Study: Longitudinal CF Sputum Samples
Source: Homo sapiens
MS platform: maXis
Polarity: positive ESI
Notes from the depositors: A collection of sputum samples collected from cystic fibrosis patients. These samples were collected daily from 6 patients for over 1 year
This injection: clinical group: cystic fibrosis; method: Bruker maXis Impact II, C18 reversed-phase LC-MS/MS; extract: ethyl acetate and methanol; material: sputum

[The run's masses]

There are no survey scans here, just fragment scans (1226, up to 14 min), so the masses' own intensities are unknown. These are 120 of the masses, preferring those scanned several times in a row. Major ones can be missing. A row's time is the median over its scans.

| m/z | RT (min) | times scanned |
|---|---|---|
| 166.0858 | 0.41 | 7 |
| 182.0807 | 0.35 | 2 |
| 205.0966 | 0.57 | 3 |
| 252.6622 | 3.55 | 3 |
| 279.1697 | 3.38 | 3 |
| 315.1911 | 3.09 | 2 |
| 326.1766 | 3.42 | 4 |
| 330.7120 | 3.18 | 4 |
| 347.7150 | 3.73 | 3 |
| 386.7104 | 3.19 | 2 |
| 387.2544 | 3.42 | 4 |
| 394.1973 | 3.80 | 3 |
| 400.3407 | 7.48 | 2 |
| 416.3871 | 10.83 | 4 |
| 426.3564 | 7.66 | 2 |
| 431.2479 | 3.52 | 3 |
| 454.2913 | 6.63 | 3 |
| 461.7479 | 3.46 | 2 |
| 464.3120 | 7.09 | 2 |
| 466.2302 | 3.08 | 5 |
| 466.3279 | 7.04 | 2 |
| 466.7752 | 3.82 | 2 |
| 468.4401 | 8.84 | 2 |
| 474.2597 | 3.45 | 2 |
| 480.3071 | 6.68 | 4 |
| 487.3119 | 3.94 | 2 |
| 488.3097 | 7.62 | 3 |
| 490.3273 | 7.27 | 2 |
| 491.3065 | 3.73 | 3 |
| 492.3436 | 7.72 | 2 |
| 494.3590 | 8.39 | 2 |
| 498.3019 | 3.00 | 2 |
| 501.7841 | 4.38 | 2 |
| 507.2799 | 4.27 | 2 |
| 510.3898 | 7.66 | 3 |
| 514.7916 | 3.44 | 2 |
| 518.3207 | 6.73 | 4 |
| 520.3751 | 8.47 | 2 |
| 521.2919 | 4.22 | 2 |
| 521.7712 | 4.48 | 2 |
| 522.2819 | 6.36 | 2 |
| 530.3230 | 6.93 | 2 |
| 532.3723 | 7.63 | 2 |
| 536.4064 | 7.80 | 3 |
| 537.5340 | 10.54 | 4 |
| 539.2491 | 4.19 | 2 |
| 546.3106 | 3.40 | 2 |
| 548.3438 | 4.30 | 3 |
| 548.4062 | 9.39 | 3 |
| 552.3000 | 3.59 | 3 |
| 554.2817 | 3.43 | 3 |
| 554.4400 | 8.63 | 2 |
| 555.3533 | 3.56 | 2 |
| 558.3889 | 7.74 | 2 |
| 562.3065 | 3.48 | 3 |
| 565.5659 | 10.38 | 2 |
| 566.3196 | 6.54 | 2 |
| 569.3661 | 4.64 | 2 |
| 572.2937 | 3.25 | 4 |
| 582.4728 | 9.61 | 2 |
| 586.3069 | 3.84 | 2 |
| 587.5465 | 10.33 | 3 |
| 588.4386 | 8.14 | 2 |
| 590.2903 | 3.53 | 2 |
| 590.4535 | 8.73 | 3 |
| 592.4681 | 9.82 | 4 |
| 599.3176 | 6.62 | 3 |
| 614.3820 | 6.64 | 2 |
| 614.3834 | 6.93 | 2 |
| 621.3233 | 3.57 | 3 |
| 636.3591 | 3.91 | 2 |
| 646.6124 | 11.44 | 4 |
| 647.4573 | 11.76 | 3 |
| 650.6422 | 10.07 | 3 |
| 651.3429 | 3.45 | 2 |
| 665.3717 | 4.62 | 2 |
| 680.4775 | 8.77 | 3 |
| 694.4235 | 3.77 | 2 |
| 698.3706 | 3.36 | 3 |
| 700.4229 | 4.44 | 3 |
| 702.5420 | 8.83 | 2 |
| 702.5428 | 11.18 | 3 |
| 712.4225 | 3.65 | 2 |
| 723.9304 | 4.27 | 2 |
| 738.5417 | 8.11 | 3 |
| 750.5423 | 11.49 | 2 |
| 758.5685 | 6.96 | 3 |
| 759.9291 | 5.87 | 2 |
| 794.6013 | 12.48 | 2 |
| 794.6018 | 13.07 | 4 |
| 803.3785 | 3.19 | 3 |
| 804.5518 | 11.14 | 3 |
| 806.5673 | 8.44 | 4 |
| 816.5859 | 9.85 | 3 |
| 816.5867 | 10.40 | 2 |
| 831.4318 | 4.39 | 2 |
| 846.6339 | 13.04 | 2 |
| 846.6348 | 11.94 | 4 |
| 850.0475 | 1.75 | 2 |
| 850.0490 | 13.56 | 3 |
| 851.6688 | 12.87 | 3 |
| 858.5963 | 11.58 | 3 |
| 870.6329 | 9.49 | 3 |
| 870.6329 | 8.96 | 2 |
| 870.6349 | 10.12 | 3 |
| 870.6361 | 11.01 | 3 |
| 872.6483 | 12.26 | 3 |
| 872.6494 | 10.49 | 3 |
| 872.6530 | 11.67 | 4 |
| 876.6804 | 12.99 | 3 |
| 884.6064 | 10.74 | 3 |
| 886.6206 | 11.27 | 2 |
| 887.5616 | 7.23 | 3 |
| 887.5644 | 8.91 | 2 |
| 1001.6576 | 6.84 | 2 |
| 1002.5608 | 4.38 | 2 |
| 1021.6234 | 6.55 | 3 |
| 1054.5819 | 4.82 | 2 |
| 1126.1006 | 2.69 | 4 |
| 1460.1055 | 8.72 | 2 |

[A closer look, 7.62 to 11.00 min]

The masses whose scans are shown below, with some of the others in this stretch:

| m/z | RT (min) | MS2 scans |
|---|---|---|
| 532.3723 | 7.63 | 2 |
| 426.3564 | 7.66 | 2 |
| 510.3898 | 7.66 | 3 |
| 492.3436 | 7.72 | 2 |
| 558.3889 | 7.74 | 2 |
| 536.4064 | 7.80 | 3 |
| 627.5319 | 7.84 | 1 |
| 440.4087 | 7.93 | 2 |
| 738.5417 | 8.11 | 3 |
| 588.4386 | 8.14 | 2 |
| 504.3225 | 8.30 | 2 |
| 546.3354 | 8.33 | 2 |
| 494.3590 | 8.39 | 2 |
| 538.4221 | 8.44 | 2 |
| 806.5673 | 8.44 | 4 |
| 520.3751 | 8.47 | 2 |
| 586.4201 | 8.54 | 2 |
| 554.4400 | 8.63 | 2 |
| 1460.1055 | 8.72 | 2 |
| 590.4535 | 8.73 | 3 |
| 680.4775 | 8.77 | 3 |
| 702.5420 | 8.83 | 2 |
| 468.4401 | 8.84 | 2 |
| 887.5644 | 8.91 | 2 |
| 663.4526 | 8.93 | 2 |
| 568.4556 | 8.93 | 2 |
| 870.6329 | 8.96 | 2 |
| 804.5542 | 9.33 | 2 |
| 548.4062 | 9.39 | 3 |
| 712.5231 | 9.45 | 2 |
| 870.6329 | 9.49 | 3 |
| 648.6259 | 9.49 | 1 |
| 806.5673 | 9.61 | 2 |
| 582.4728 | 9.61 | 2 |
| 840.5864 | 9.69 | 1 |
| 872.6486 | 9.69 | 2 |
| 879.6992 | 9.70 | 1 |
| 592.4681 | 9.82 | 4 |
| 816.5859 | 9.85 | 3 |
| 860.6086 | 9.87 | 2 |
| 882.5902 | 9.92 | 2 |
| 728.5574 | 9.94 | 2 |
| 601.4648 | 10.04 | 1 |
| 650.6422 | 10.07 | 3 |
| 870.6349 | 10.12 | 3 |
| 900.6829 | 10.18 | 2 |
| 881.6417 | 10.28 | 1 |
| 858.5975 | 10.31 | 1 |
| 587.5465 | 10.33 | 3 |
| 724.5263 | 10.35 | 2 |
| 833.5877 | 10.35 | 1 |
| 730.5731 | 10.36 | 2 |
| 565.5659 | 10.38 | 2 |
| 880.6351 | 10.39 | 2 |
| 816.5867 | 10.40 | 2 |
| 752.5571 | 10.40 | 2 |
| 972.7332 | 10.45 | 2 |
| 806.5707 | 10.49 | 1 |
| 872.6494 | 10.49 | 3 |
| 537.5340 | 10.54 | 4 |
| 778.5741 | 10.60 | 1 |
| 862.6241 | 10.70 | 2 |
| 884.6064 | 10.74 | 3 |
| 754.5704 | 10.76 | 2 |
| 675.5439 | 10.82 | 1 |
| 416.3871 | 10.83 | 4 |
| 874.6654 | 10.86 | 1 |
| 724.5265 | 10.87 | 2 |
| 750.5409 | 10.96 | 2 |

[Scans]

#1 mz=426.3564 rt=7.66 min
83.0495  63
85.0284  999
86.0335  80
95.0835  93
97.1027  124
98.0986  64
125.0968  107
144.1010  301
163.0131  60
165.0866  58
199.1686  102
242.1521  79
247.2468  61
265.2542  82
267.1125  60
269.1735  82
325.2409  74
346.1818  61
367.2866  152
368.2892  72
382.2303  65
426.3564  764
The ion is C25H48NO4+.
Fragment ions:
  426.3564 precursor
  269.1735 C15H25O4+ (loss of C10H23N)
  199.1686 C12H23O2+
  144.1010 C7H14NO2+
  85.0284 C4H5O2+
  83.0495 C5H7O+

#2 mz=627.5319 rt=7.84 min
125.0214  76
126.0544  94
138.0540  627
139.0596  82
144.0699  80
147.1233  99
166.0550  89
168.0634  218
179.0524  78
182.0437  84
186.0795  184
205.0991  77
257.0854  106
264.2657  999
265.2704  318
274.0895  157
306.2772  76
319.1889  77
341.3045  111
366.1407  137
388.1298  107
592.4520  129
Small ions: 147.1233 C5H15N4O+, 138.0540 C7H8NO2+, 126.0544 C6H8NO2+. Formula: undetermined. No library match.

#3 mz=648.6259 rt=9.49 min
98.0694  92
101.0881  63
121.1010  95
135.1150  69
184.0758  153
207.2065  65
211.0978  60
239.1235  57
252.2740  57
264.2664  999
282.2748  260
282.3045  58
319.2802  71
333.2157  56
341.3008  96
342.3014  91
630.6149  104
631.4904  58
The ion is C42H82NO3+. This scan alone may not settle the call.

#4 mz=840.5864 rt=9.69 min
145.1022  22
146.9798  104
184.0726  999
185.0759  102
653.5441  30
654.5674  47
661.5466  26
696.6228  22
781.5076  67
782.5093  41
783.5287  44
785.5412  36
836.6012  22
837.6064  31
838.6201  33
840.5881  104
Tentative composition C50H83NO7P+.
Fragment ions:
  840.5881 precursor
  783.5287 C47H76O7P+ (loss of C3H7N)
  782.5093 C46H73NO7P+ (loss of C4H10)
  184.0726 C5H15NO4P+

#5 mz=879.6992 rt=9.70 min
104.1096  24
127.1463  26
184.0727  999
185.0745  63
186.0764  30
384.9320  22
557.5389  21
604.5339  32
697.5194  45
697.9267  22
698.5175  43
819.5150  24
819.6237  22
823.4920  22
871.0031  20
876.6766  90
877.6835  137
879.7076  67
Likely the lipid PC O-44:5 (C52H96NO7P, [M+H]+). The selected precursor is its M+1 isotope peak.

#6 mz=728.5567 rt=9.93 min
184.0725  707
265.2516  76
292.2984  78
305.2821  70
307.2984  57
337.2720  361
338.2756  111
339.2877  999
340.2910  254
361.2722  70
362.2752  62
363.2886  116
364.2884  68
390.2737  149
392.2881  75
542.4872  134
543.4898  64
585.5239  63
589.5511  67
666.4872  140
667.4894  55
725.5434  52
Lipid PE O-36:3 (C41H78NO7P, [M+H]+); chains and positions are not fixed.
Fragment ions:
  585.5239 C39H69O3+
  363.2886 C23H39O3+
  361.2722 C23H37O3+
  339.2877 C21H39O3+
  337.2720 C21H37O3+
  307.2984 C21H39O+
  305.2821 C21H37O+
  292.2984 C20H38N+
  265.2516 C18H33O+
  184.0725 C5H15NO4P+

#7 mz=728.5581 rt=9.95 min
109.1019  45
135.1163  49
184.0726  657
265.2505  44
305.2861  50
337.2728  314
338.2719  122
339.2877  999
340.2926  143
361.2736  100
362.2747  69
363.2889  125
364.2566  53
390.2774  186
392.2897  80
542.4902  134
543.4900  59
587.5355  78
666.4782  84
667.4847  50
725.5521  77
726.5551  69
The ion is C41H79NO7P+.
Fragment ions:
  542.4902 C36H64NO2+
  390.2774 C27H36NO+
  363.2889 C23H39O3+
  361.2736 C23H37O3+
  339.2877 C21H39O3+
  337.2728 C21H37O3+
  184.0726 C5H15NO4P+
  135.1163 C10H15+

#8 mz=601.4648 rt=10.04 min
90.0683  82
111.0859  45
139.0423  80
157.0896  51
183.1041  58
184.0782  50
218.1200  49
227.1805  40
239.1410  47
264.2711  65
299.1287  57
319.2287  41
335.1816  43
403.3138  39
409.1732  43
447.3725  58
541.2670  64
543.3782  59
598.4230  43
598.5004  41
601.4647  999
Tentative composition C32H66NaO8+. Another ion of the same compound would help confirm this.

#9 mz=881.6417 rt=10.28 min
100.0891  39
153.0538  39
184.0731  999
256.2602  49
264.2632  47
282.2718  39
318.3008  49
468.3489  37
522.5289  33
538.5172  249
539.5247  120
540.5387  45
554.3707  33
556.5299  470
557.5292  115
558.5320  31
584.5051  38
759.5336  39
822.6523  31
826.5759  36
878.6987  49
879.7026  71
Tentatively the lipid PC 42:5;O (C50H90NO9P, [M+H]+). The selected precursor is its M+1 isotope peak.

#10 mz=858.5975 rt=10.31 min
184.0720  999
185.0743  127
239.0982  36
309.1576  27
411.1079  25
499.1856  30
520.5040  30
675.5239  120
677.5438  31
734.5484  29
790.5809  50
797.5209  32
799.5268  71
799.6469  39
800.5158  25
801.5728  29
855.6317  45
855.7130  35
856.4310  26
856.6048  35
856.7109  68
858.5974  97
Ion C50H85NO8P+, likely [M+H]+ of C50H84NO8P; structure open.
Fragment ions:
  858.5974 precursor
  799.5268 C47H76O8P+ (loss of C3H9N)
  184.0720 C5H15NO4P+

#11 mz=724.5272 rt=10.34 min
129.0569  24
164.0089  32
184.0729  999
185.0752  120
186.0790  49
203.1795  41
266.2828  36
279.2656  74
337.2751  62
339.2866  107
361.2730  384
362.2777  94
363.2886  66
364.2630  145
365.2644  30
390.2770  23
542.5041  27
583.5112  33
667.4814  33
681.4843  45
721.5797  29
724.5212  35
The ion is C41H75NO7P+. Class: Glycerophospholipids.
Fragment ions:
  724.5212 precursor
  681.4843 C39H70O7P+ (loss of C2H5N)
  364.2630 C25H34NO+
  363.2886 C23H39O3+
  361.2730 C23H37O3+
  203.1795 C15H23+
  184.0729 C5H15NO4P+

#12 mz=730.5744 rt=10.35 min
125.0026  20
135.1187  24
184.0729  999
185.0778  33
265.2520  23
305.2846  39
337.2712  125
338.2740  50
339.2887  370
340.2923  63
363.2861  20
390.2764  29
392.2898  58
The ion is C41H81NO7P+. Class: Glycerophospholipids.
Fragment ions:
  392.2898 C20H43NO4P+
  339.2887 C21H39O3+
  184.0729 C5H15NO4P+

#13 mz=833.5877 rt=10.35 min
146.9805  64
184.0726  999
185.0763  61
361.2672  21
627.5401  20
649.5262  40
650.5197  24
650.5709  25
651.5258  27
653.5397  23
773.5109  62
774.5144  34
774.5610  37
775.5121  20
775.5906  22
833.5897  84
Likely the lipid PC 40:7 (C48H82NO8P, [M+H]+). The selected precursor is its M+1 isotope peak.

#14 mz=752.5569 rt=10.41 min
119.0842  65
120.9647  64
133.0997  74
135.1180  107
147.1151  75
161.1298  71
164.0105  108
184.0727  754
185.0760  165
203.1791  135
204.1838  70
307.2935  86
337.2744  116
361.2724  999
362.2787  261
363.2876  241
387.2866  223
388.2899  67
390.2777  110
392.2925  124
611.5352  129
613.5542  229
The ion is C43H79NO7P+. Class: Glycerophospholipids.
Fragment ions:
  613.5542 C41H73O3+ (loss of C2H6NO4P)
  392.2925 C27H38NO+
  390.2777 C27H36NO+
  363.2876 C23H39O3+
  361.2724 C23H37O3+
  337.2744 C24H35N+•
  203.1791 C15H23+
  184.0727 C5H15NO4P+
  164.0105 C4H7NO4P+
  133.0997 C10H13+
  119.0842 C9H11+

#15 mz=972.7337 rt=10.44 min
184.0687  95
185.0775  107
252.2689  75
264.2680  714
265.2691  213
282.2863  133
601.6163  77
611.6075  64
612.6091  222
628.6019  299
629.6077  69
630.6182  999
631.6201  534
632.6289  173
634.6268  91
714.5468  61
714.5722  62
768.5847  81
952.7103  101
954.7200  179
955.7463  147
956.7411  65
Ion C54H102NO13+, likely [M+H]+ of C54H101NO13; structure open.
Fragment ions:
  954.7200 C54H100NO12+ (loss of H2O)
  714.5468 C40H76NO9+
  630.6182 C42H80NO2+
  628.6019 C42H78NO2+
  264.2680 C18H34N+

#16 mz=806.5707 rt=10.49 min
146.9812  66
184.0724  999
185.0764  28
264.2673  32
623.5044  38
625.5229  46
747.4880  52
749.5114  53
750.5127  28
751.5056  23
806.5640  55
Ion C46H81NO8P+, likely [M+H]+ of C46H80NO8P; structure open.
Fragment ions:
  806.5640 precursor
  184.0724 C5H15NO4P+

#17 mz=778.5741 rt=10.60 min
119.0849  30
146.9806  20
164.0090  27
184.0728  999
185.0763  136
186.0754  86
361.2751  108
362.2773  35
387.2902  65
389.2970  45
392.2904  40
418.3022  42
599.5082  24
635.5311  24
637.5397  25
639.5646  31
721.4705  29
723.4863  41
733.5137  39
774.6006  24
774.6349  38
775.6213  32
Ion C45H81NO7P+, likely [M+H]+ of C45H80NO7P; structure open.
Fragment ions:
  392.2904 C20H43NO4P+
  361.2751 C26H35N+•
  184.0728 C5H15NO4P+

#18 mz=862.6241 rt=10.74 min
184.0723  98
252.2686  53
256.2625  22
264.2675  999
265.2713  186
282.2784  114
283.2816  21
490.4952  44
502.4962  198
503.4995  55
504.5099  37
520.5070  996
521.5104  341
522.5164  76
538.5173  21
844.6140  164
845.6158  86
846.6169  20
Lipid Hex2Cer 18:1;O2/16:0 (C46H87NO13, [M+H]+), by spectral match. Double-bond positions are not determined.
Fragment ions:
  844.6140 C46H86NO12+ (loss of H2O)
  538.5173 C34H68NO3+
  520.5070 C34H66NO2+
  502.4962 C34H64NO+
  490.4952 C33H64NO+
  282.2784 C18H36NO+
  264.2675 C18H34N+
  256.2625 C16H34NO+
  252.2686 C17H34N+

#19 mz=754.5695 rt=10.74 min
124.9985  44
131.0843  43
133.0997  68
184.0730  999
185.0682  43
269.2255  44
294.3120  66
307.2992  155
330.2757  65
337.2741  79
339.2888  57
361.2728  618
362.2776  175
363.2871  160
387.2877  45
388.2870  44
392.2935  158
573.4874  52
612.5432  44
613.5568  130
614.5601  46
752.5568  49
Tentative composition C43H81NO7P+.
Fragment ions:
  573.4874 C37H65O4+ (loss of C6H16NO3P)
  392.2935 C27H38NO+
  387.2877 C25H39O3+
  363.2871 C23H39O3+
  361.2728 C23H37O3+
  339.2888 C21H39O3+
  307.2992 C21H39O+
  269.2255 C20H29+
  184.0730 C5H15NO4P+
  133.0997 C10H13+
  131.0843 C10H11+
  124.9985 C2H6O4P+

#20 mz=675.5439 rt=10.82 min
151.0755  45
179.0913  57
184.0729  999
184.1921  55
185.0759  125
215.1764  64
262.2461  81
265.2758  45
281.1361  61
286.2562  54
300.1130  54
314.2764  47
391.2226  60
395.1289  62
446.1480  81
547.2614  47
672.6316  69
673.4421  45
Lipid: SM 32:1;O2 (C37H75N2O6P, [M+H]+).
Fragment ions:
  391.2226 C19H36O6P+
  184.0729 C5H15NO4P+
  151.0755 C9H11O2+

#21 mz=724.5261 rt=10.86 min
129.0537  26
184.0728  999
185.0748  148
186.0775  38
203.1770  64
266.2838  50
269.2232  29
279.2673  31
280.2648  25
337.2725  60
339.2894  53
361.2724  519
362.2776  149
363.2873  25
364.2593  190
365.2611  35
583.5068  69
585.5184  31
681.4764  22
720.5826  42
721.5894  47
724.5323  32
The ion is C41H75NO7P+.
Fragment ions:
  724.5323 precursor
  583.5068 C39H67O3+ (loss of C2H8NO4P)
  364.2593 C18H39NO4P+
  361.2724 C23H37O3+
  337.2725 C21H37O3+
  266.2838 C18H36N+
  184.0728 C5H15NO4P+

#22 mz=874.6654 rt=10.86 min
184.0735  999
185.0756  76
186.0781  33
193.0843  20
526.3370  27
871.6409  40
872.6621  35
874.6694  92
Lipid: PC O-44:7 (C52H92NO7P, [M+H]+). Sum composition; the individual chains are not resolved.
Fragment ions:
  184.0735 C5H15NO4P+

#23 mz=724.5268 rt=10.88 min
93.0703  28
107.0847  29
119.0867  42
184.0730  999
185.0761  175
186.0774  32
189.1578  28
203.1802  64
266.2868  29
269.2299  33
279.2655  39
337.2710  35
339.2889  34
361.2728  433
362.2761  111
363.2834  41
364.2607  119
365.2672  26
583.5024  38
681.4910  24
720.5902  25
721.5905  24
The ion is C41H75NO7P+. Class: Glycerophospholipids.
Fragment ions:
  364.2607 C18H39NO4P+
  361.2728 C23H37O3+
  184.0730 C5H15NO4P+

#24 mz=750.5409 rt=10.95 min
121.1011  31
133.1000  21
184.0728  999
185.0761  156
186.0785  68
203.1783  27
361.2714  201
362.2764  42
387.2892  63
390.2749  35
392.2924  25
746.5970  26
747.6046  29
The ion is C43H77NO7P+. Class: Glycerophospholipids.
Fragment ions:
  387.2892 C25H39O3+
  361.2714 C23H37O3+
  184.0728 C5H15NO4P+

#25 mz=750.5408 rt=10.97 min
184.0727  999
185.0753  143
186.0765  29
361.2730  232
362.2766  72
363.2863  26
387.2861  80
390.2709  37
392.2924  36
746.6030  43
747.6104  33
The ion is C43H77NO7P+. Class: Glycerophospholipids.
Fragment ions:
  361.2730 C23H37O3+
  184.0727 C5H15NO4P+

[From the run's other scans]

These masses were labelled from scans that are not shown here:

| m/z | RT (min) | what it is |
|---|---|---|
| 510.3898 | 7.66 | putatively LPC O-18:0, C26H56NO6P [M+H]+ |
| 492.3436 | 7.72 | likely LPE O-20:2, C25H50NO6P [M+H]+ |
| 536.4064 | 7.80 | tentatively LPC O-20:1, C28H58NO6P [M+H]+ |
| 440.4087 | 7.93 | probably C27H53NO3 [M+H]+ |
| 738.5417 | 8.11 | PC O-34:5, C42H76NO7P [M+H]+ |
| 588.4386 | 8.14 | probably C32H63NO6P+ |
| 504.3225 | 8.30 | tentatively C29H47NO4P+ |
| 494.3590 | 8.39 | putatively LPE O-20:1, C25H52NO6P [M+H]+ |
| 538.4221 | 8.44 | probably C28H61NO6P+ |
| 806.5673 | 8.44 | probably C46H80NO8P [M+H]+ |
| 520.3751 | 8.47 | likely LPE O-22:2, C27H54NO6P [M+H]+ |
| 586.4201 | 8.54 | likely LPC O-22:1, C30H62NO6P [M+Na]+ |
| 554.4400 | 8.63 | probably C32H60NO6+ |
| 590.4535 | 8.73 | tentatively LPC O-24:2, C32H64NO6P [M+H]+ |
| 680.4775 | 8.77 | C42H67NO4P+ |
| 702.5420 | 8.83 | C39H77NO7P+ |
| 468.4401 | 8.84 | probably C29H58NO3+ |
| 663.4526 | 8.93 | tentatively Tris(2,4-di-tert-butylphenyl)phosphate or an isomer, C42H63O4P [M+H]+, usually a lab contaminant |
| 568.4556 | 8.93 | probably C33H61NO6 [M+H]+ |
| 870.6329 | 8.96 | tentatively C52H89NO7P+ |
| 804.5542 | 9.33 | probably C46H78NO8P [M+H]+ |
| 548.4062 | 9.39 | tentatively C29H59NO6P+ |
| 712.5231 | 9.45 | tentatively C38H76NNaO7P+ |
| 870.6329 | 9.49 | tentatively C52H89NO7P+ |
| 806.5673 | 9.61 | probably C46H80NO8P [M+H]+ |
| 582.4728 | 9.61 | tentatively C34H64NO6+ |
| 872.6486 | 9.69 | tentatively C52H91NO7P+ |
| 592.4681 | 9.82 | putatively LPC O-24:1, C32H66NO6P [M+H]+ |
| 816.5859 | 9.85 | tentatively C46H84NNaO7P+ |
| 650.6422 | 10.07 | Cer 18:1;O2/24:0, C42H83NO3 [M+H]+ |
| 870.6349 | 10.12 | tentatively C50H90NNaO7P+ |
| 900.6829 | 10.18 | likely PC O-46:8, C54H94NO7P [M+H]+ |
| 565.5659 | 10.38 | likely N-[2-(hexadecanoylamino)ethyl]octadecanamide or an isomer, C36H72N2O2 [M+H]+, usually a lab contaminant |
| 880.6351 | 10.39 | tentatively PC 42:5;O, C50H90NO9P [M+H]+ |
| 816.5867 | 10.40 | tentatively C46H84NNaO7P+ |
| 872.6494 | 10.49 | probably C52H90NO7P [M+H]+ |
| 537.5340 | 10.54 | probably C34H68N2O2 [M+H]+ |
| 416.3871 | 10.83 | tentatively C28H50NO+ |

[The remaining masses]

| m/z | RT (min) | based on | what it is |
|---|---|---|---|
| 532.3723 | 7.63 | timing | probably [M+Na]+ of the molecule that gives 510.3898 (putatively LPC O-18:0) |
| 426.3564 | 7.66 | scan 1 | C25H48NO4+ |
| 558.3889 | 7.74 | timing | probably [M+Na]+ of the molecule that gives 536.4064 (tentatively LPC O-20:1) |
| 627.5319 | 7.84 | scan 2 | unknown |
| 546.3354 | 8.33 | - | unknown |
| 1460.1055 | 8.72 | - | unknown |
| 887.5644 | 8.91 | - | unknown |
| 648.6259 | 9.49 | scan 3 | probably C42H82NO3+ |
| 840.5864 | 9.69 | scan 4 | tentatively C50H83NO7P+ |
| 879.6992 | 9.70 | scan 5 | perhaps an isotope peak of C52H97NO7P+ |
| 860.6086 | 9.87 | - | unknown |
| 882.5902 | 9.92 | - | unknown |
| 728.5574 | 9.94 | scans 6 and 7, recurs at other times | PE O-36:3, C41H78NO7P [M+H]+ (perhaps background, or a peak's tail) |
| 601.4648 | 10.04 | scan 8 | tentatively C32H66NaO8+ |
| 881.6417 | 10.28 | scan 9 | perhaps an isotope peak of C50H91NO9P+ |
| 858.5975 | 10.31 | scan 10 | probably C50H84NO8P [M+H]+ |
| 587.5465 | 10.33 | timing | probably [M+Na]+ of the molecule that gives 565.5659 (likely N-[2-(hexadecanoylamino)ethyl]octadecanamide or an isomer), usually a lab contaminant |
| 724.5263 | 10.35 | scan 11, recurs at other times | C41H75NO7P+ (perhaps background, or a peak's tail) |
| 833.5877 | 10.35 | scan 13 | perhaps an isotope peak of C48H83NO8P+ |
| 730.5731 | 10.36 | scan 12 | C41H81NO7P+ |
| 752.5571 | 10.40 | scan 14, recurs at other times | C43H79NO7P+ (perhaps background, or a peak's tail) |
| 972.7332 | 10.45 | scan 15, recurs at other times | probably C54H101NO13 [M+H]+ (perhaps background, or a peak's tail) |
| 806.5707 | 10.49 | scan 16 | probably C46H80NO8P [M+H]+ |
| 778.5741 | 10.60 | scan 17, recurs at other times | probably C45H80NO7P [M+H]+ (perhaps background, or a peak's tail) |
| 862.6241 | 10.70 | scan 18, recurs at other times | putatively Hex2Cer 18:1;O2/16:0, C46H87NO13 [M+H]+ (perhaps background, or a peak's tail) |
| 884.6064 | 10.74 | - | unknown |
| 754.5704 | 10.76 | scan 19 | tentatively C43H81NO7P+ |
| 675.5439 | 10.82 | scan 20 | SM 32:1;O2, C37H75N2O6P [M+H]+ |
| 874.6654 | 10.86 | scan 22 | PC O-44:7, C52H92NO7P [M+H]+ |
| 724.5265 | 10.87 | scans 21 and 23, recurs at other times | C41H75NO7P+ (perhaps background, or a peak's tail) |
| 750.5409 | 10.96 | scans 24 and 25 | C43H77NO7P+ |

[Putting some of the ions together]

- At 7.66 min, 2 masses probably come from one molecule, putatively LPC O-18:0 (C26H56NO6P): 510.3898 [M+H]+ and 532.3723 [M+Na]+.
- At 7.80 min, 2 masses probably come from one molecule, tentatively LPC O-20:1 (C28H58NO6P): 536.4064 [M+H]+ and 558.3889 [M+Na]+.
- At 10.38 min, 2 masses probably come from one molecule, likely N-[2-(hexadecanoylamino)ethyl]octadecanamide or an isomer (C36H72N2O2), usually a lab contaminant: 565.5659 [M+H]+ and 587.5465 [M+Na]+.